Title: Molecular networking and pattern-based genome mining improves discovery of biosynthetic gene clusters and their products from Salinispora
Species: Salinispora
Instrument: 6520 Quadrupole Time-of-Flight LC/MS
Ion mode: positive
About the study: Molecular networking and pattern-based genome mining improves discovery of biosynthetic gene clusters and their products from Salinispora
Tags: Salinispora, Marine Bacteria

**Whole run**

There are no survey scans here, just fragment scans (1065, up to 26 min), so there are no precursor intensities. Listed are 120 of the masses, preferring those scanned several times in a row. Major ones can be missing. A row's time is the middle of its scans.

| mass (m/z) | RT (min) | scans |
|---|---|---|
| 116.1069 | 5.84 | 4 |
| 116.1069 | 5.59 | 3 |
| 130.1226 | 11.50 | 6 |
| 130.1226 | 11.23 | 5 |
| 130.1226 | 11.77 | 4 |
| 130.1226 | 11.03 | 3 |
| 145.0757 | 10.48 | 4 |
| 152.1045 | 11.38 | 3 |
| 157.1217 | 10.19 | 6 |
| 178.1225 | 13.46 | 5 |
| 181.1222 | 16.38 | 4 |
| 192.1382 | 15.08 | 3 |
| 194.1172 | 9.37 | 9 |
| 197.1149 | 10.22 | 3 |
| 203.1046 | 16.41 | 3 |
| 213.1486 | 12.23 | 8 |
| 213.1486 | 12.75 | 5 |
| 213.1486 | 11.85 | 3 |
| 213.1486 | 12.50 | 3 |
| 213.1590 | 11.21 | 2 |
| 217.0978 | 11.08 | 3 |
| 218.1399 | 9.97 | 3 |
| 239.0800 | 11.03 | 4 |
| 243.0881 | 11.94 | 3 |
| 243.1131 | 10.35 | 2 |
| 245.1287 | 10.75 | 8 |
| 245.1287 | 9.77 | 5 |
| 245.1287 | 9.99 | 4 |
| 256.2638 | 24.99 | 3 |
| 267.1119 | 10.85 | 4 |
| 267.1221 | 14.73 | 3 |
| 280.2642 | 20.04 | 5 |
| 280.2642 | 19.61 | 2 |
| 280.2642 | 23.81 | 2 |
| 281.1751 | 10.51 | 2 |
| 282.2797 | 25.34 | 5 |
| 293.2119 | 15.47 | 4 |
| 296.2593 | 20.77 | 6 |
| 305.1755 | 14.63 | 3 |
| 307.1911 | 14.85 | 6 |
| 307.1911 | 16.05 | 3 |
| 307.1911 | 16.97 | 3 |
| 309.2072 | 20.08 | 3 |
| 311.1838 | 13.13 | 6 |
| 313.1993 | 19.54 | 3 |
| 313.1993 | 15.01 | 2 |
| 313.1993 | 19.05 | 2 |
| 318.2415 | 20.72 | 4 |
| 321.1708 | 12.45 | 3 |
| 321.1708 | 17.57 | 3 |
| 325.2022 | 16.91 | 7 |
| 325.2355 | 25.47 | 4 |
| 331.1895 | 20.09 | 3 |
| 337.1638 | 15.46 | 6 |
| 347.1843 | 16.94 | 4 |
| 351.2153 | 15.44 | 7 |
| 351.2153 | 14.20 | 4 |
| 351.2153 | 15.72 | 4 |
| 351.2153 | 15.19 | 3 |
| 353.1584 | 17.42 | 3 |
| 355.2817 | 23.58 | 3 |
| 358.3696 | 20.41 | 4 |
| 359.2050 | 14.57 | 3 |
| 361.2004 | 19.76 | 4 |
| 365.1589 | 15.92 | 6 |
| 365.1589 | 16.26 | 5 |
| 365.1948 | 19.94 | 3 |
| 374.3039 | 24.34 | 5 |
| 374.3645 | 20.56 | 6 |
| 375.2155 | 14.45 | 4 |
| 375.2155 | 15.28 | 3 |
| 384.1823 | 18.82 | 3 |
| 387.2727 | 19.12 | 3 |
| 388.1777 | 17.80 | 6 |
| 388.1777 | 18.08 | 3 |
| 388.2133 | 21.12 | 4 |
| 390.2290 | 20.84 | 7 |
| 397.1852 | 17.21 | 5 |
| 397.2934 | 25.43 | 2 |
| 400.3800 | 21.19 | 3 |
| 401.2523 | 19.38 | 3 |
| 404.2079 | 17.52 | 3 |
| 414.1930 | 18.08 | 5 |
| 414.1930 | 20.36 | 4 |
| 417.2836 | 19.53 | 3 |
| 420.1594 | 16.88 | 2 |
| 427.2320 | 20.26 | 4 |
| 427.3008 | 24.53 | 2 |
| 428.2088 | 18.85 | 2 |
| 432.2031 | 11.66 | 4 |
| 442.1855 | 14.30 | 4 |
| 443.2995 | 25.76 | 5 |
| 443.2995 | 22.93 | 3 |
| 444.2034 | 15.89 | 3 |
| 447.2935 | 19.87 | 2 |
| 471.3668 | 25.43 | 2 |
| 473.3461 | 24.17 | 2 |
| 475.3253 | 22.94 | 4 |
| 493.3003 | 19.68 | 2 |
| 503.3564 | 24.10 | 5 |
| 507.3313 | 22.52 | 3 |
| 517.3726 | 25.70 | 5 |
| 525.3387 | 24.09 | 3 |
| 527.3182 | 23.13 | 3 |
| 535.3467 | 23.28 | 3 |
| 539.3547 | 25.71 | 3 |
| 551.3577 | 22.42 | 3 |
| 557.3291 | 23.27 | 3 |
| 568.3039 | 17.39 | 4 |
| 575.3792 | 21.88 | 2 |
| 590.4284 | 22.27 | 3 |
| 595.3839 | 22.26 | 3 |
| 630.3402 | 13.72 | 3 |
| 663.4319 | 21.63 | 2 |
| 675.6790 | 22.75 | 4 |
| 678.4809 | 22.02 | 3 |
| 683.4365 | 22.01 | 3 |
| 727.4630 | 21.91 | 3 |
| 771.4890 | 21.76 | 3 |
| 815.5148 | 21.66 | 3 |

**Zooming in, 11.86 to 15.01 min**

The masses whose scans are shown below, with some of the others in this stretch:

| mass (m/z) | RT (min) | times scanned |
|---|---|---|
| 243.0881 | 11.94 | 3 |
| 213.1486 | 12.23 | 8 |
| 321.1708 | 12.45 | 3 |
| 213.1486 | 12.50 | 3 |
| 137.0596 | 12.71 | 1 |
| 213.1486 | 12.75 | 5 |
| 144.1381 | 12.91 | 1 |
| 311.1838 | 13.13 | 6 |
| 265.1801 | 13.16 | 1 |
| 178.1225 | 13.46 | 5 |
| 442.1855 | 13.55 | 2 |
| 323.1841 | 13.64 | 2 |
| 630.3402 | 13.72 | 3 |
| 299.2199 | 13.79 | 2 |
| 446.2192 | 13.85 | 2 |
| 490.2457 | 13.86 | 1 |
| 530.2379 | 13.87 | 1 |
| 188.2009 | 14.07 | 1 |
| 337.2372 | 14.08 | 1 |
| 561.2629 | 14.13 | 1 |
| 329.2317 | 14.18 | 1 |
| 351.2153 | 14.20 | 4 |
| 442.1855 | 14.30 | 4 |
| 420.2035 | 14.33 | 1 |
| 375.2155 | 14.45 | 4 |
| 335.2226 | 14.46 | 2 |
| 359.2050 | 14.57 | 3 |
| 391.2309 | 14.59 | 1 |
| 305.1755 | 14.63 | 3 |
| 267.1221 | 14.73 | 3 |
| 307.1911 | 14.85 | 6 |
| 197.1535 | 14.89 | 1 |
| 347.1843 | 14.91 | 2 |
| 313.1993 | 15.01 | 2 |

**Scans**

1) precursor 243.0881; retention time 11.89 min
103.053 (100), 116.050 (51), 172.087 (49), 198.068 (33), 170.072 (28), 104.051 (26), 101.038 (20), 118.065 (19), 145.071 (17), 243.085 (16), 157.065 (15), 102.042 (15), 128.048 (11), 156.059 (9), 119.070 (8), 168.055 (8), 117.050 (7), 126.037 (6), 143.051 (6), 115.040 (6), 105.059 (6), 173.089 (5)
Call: Tentatively lumichrome, Cc1cc2nc3[nH]c(=O)[nH]c(=O)c3nc2cc1C (C12H10N4O2, [M+H]+). Estimated probability 0.61.
Peak formulas, by exact mass:
- m/z 243.085 C12H11N4O2+ precursor
- m/z 198.068 C11H8N3O+ (CH3NO lost)
- m/z 172.087 C10H10N3+ (C2HNO2 lost)
- m/z 170.072 C10H8N3+ (C2H3NO2 lost)
- m/z 168.055 C10H6N3+ (C2H5NO2 lost)
- m/z 143.051 C10H7O+
- m/z 128.048 C9H6N+
- m/z 118.065 C8H8N+
- m/z 116.050 C8H6N+
- m/z 103.053 C8H7+
- m/z 101.038 C8H5+
Chance of each structure for C12H10N4O2 [M+H]+:
- 61% lumichrome, Cc1cc2nc3[nH]c(=O)[nH]c(=O)c3nc2cc1C
- 8% 8,9-dimethyl-1H-pyrimido[5,4-c]cinnoline-2,4-dione, Cc1cc2nnc3c(=O)[nH]c(=O)[nH]c3c2cc1C
- 5% Cc1cc2nc3[nH]c(=O)c(=O)[nH]c3nc2cc1C
- 5% 6,9-dimethyl-1H-benzo[g]pteridine-2,4-dione, Cc1ccc(C)c2nc3c(=O)[nH]c(=O)[nH]c3nc12
- 21% none of these

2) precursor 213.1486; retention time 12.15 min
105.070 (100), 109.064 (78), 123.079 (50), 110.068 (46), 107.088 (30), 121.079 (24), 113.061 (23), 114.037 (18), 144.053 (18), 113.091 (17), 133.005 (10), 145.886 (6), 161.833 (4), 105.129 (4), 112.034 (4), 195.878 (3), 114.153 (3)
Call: Ion formula probably C12H21O3+. Much of the strong signal is not assigned to this ion.

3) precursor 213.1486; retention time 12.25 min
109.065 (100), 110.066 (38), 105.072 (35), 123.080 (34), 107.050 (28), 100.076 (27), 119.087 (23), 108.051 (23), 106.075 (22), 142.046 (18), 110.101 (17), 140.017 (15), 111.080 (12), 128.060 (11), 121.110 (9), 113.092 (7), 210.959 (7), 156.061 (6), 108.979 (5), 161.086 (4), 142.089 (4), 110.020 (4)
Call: Ion formula probably C12H21O3+. Much of the strong signal is not assigned to this ion.

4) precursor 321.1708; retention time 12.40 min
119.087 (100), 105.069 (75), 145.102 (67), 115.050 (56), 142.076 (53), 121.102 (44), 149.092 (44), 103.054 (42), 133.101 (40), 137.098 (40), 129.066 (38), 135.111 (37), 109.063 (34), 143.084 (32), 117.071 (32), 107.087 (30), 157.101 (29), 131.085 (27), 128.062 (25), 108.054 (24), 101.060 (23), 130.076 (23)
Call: Ion formula probably C18H25O5+. Estimated probability 0.54.
Peak formulas, by exact mass:
- m/z 157.101 C12H13+
- m/z 145.102 C11H13+
- m/z 143.084 C11H11+
- m/z 133.101 C10H13+
- m/z 131.085 C10H11+
- m/z 121.102 C9H13+
- m/z 119.087 C9H11+
- m/z 117.071 C9H9+
- m/z 105.069 C8H9+
- m/z 103.054 C8H7+
- m/z 101.060 C5H9O2+

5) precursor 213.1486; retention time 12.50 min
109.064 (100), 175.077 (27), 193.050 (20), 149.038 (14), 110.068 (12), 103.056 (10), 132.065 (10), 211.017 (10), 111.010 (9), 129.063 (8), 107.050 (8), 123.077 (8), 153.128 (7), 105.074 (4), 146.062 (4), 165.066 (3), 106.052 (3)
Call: Ion formula probably C12H21O3+. Estimated probability 0.68.
Peak formulas, by exact mass:
- m/z 153.128 C10H17O+ (C2H4O2 lost)
- m/z 109.064 C7H9O+
- m/z 107.050 C7H7O+
Chance of each structure for C12H20O3 [M+H]+:
- 11% 4-methyl-4-(2-propan-2-yloxyethoxy)cyclohexa-1,5-dien-1-ol, CC(C)OCCOC1(C)C=CC(O)=CC1
- 89% none of these

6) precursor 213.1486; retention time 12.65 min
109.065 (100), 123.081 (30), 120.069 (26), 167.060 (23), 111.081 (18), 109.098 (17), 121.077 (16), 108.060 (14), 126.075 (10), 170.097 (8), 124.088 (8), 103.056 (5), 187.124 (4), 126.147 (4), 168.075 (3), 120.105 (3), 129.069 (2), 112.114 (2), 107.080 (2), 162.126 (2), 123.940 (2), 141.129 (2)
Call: Ion formula probably C12H21O3+. Estimated probability 0.54.
Peak formulas, by exact mass:
- m/z 123.081 C8H11O+ (C4H10O2 lost)
- m/z 111.081 C7H11O+
- m/z 109.065 C7H9O+
- m/z 103.056 C8H7+

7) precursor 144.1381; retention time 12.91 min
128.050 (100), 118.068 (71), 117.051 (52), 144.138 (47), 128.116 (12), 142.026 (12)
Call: Ion formula probably C8H18NO+. Much of the strong signal is not assigned to this ion.

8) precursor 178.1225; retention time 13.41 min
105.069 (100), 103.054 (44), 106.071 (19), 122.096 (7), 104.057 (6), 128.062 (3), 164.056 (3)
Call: Ion formula probably C11H16NO+. Estimated probability 0.85.
Peak formulas, by exact mass:
- m/z 122.096 C8H12N+ (C3H4O lost)
- m/z 105.069 C8H9+ (C3H7NO lost)
- m/z 103.054 C8H7+ (C3H9NO lost)

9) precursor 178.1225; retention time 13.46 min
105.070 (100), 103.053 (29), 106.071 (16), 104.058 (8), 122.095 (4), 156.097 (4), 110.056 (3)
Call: Ion formula probably C11H16NO+. Estimated probability 0.85.
Peak formulas, by exact mass:
- m/z 105.070 C8H9+ (C3H7NO lost)
- m/z 103.053 C8H7+ (C3H9NO lost)

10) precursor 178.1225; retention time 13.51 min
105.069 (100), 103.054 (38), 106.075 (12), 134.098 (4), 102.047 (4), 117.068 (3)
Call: Ion formula probably C11H16NO+. Estimated probability 0.85.
Peak formulas, by exact mass:
- m/z 105.069 C8H9+ (C3H7NO lost)
- m/z 103.054 C8H7+ (C3H9NO lost)

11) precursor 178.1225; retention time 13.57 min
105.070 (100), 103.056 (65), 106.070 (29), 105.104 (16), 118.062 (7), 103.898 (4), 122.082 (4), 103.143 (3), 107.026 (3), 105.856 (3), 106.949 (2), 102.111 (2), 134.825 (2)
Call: Ion formula probably C11H16NO+. This scan alone may not settle the call. Much of the strong signal is not assigned to this ion.

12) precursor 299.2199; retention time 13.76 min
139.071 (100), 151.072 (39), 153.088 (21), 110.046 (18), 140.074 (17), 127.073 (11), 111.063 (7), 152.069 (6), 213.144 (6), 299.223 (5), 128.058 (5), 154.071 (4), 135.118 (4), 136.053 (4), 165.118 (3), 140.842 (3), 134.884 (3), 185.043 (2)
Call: Ion C13H27N6O2+, likely [M+H]+ of C13H26N6O2; structure open. Estimated probability 0.92.
Peak formulas, by exact mass:
- m/z 213.144 C8H17N6O+ (C5H10O lost)
- m/z 154.071 C5H8N5O+
Chance of each structure for C13H26N6O2 [M+H]+:
- 42% 2-N,4-N-bis(butoxymethyl)-1,3,5-triazine-2,4,6-triamine, CCCCOCNc1nc(N)nc(NCOCCCC)n1
- 22% 2-N,2-N-bis(butoxymethyl)-1,3,5-triazine-2,4,6-triamine, CCCCOCN(COCCCC)c1nc(N)nc(N)n1
- 36% none of these

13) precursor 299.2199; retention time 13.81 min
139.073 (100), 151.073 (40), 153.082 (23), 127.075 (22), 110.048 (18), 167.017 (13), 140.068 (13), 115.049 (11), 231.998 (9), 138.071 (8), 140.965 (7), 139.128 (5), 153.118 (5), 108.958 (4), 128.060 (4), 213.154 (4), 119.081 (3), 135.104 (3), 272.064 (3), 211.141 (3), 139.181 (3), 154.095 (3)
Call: Ion C13H27N6O2+, likely [M+H]+ of C13H26N6O2; structure open. This scan alone may not settle the call. Estimated probability 0.91.
Peak formulas, by exact mass:
- m/z 127.075 C7H11O2+
Chance of each structure for C13H26N6O2 [M+H]+:
- 38% 2-N,4-N-bis(butoxymethyl)-1,3,5-triazine-2,4,6-triamine, CCCCOCNc1nc(N)nc(NCOCCCC)n1
- 20% 2-N,2-N-bis(butoxymethyl)-1,3,5-triazine-2,4,6-triamine, CCCCOCN(COCCCC)c1nc(N)nc(N)n1
- 42% none of these

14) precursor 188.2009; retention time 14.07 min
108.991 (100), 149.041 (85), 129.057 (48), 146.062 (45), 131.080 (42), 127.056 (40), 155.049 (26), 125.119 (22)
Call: Ion formula probably C11H26NO+. Much of the strong signal is not assigned to this ion.

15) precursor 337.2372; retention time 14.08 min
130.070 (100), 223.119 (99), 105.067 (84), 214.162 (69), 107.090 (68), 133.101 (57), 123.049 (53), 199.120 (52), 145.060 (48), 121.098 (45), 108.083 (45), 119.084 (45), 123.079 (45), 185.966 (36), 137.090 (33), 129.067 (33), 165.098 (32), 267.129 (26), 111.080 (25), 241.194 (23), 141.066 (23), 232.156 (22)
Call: Ion formula probably C20H33O4+. Much of the strong signal is not assigned to this ion.

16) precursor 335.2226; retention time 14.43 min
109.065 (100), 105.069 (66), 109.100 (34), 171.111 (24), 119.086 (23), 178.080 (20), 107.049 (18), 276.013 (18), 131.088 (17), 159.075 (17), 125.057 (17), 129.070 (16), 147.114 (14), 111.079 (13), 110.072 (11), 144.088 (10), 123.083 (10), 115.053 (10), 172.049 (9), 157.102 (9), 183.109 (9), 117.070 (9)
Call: Ion formula C20H31O4+; adduct and structure open. Estimated probability 0.93.
Peak formulas, by exact mass:
- m/z 157.102 C12H13+
- m/z 129.070 C10H9+
- m/z 119.086 C9H11+
- m/z 117.070 C9H9+
- m/z 115.053 C9H7+
- m/z 111.079 C7H11O+
- m/z 109.100 C8H13+
- m/z 109.065 C7H9O+
- m/z 107.049 C7H7O+
- m/z 105.069 C8H9+

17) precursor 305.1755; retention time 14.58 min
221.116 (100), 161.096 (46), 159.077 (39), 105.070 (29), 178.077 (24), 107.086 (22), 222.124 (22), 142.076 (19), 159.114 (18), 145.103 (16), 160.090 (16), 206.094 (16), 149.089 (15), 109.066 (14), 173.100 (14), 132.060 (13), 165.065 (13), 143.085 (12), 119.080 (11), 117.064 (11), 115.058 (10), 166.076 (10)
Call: Ion formula probably C18H25O4+. This scan alone may not settle the call. Estimated probability 0.83.
Peak formulas, by exact mass:
- m/z 221.116 C13H17O3+ (C5H8O lost)
- m/z 161.096 C11H13O+
- m/z 143.085 C11H11+
- m/z 109.066 C7H9O+
- m/z 107.086 C8H11+
- m/z 105.070 C8H9+

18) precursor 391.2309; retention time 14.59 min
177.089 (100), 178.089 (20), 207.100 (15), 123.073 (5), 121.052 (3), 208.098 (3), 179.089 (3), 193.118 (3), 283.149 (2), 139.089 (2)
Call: Likely Hexa(methoxymethyl)melamine, COCN(COC)c1nc(N(COC)COC)nc(N(COC)COC)n1 (C15H30N6O6, [M+H]+). Estimated probability 0.86.
Peak formulas, by exact mass:
- m/z 177.089 C7H9N6+
Chance of each structure for C15H30N6O6 [M+H]+:
- 86% Hexa(methoxymethyl)melamine, COCN(COC)c1nc(N(COC)COC)nc(N(COC)COC)n1
- 14% none of these

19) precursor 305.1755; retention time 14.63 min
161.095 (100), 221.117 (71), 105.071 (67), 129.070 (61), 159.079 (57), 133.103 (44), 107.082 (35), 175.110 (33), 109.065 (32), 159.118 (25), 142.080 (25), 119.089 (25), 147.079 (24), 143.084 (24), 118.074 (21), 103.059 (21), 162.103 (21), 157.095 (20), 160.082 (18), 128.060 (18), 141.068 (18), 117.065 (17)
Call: Ion formula probably C18H25O4+. Estimated probability 0.84.
Peak formulas, by exact mass:
- m/z 221.117 C13H17O3+ (C5H8O lost)
- m/z 175.110 C12H15O+
- m/z 161.095 C11H13O+
- m/z 159.118 C12H15+
- m/z 159.079 C11H11O+
- m/z 147.079 C10H11O+
- m/z 133.103 C10H13+
- m/z 129.070 C10H9+
- m/z 109.065 C7H9O+
- m/z 105.071 C8H9+

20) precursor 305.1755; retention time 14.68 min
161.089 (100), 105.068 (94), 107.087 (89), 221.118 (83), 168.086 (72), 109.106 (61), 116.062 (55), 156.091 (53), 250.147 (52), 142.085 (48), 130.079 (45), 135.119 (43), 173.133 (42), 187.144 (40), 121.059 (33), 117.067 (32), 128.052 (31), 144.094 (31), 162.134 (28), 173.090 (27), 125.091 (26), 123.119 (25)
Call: Ion formula probably C18H25O4+. This scan alone may not settle the call. Much of the strong signal is not assigned to this ion.

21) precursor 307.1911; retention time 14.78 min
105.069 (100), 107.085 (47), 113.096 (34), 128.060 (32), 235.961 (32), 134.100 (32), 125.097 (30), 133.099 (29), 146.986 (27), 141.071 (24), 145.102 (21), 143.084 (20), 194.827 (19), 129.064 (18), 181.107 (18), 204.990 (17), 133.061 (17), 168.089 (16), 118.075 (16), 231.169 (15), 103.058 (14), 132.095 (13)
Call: Ion formula probably C18H27O4+. Much of the strong signal is not assigned to this ion.

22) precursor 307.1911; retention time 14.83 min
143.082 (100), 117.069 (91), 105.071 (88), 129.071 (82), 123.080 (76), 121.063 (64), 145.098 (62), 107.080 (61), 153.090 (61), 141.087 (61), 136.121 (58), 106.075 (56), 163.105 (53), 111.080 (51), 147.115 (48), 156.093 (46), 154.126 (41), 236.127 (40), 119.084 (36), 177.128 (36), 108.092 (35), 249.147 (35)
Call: Ion formula probably C18H27O4+. Much of the strong signal is not assigned to this ion.

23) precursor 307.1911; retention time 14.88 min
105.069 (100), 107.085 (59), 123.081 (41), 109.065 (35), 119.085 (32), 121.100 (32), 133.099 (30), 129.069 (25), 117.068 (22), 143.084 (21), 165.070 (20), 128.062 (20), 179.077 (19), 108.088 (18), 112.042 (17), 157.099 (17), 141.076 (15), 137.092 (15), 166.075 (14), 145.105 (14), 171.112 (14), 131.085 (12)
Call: Ion formula probably C18H27O4+. Estimated probability 0.65.
Peak formulas, by exact mass:
- m/z 165.070 C13H9+
- m/z 143.084 C11H11+
- m/z 131.085 C10H11+
- m/z 129.069 C10H9+
- m/z 123.081 C8H11O+
- m/z 119.085 C9H11+
- m/z 109.065 C7H9O+
- m/z 107.085 C8H11+
- m/z 105.069 C8H9+

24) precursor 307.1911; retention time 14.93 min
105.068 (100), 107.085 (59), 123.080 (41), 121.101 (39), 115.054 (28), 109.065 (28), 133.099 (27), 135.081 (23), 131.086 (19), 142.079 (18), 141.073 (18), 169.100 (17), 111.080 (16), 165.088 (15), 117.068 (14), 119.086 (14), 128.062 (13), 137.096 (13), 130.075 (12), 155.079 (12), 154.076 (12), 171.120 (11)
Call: Ion formula probably C18H27O4+. Estimated probability 0.54.
Peak formulas, by exact mass:
- m/z 137.096 C9H13O+
- m/z 135.081 C9H11O+
- m/z 131.086 C10H11+
- m/z 123.080 C8H11O+
- m/z 121.101 C9H13+
- m/z 119.086 C9H11+
- m/z 115.054 C9H7+
- m/z 111.080 C7H11O+
- m/z 109.065 C7H9O+
- m/z 107.085 C8H11+
- m/z 105.068 C8H9+

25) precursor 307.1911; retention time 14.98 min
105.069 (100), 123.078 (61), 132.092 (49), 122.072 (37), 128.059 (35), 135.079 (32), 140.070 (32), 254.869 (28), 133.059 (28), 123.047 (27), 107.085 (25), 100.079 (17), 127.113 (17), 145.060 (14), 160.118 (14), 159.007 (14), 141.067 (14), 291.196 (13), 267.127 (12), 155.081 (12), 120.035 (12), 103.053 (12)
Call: Ion formula probably C18H27O4+. Much of the strong signal is not assigned to this ion.

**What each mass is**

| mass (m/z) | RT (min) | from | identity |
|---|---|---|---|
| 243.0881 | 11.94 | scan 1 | tentatively lumichrome, C12H10N4O2 [M+H]+ |
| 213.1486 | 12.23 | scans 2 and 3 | tentatively C12H21O3+ (the spectrum may be mixed) |
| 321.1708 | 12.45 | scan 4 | tentatively C18H25O5+ |
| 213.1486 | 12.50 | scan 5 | tentatively C12H21O3+ |
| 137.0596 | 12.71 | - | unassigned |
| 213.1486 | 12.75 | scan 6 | tentatively C12H21O3+ |
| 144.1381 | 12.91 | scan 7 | tentatively C8H18NO+ (the spectrum may be mixed) |
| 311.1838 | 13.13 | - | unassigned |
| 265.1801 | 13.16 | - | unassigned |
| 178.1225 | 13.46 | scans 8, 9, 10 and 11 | tentatively C11H16NO+ |
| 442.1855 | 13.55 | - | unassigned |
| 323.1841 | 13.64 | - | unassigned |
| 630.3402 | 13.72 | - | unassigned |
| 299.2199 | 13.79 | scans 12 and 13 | probably C13H26N6O2 [M+H]+ |
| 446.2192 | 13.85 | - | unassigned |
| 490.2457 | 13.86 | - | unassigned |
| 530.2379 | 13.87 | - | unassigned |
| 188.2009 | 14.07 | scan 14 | tentatively C11H26NO+ (the spectrum may be mixed) |
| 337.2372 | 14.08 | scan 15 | tentatively C20H33O4+ (the spectrum may be mixed) |
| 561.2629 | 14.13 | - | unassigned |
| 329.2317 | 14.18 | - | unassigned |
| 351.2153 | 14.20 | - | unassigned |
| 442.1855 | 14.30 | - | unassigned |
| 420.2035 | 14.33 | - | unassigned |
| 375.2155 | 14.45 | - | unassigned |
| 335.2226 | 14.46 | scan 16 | C20H31O4+ |
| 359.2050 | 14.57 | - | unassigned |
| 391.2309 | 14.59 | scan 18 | likely Hexa(methoxymethyl)melamine, C15H30N6O6 [M+H]+, usually a lab contaminant |
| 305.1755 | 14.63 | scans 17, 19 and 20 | tentatively C18H25O4+ |
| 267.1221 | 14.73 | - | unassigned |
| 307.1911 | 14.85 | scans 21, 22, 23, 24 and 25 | tentatively C18H27O4+ (the spectrum may be mixed) |
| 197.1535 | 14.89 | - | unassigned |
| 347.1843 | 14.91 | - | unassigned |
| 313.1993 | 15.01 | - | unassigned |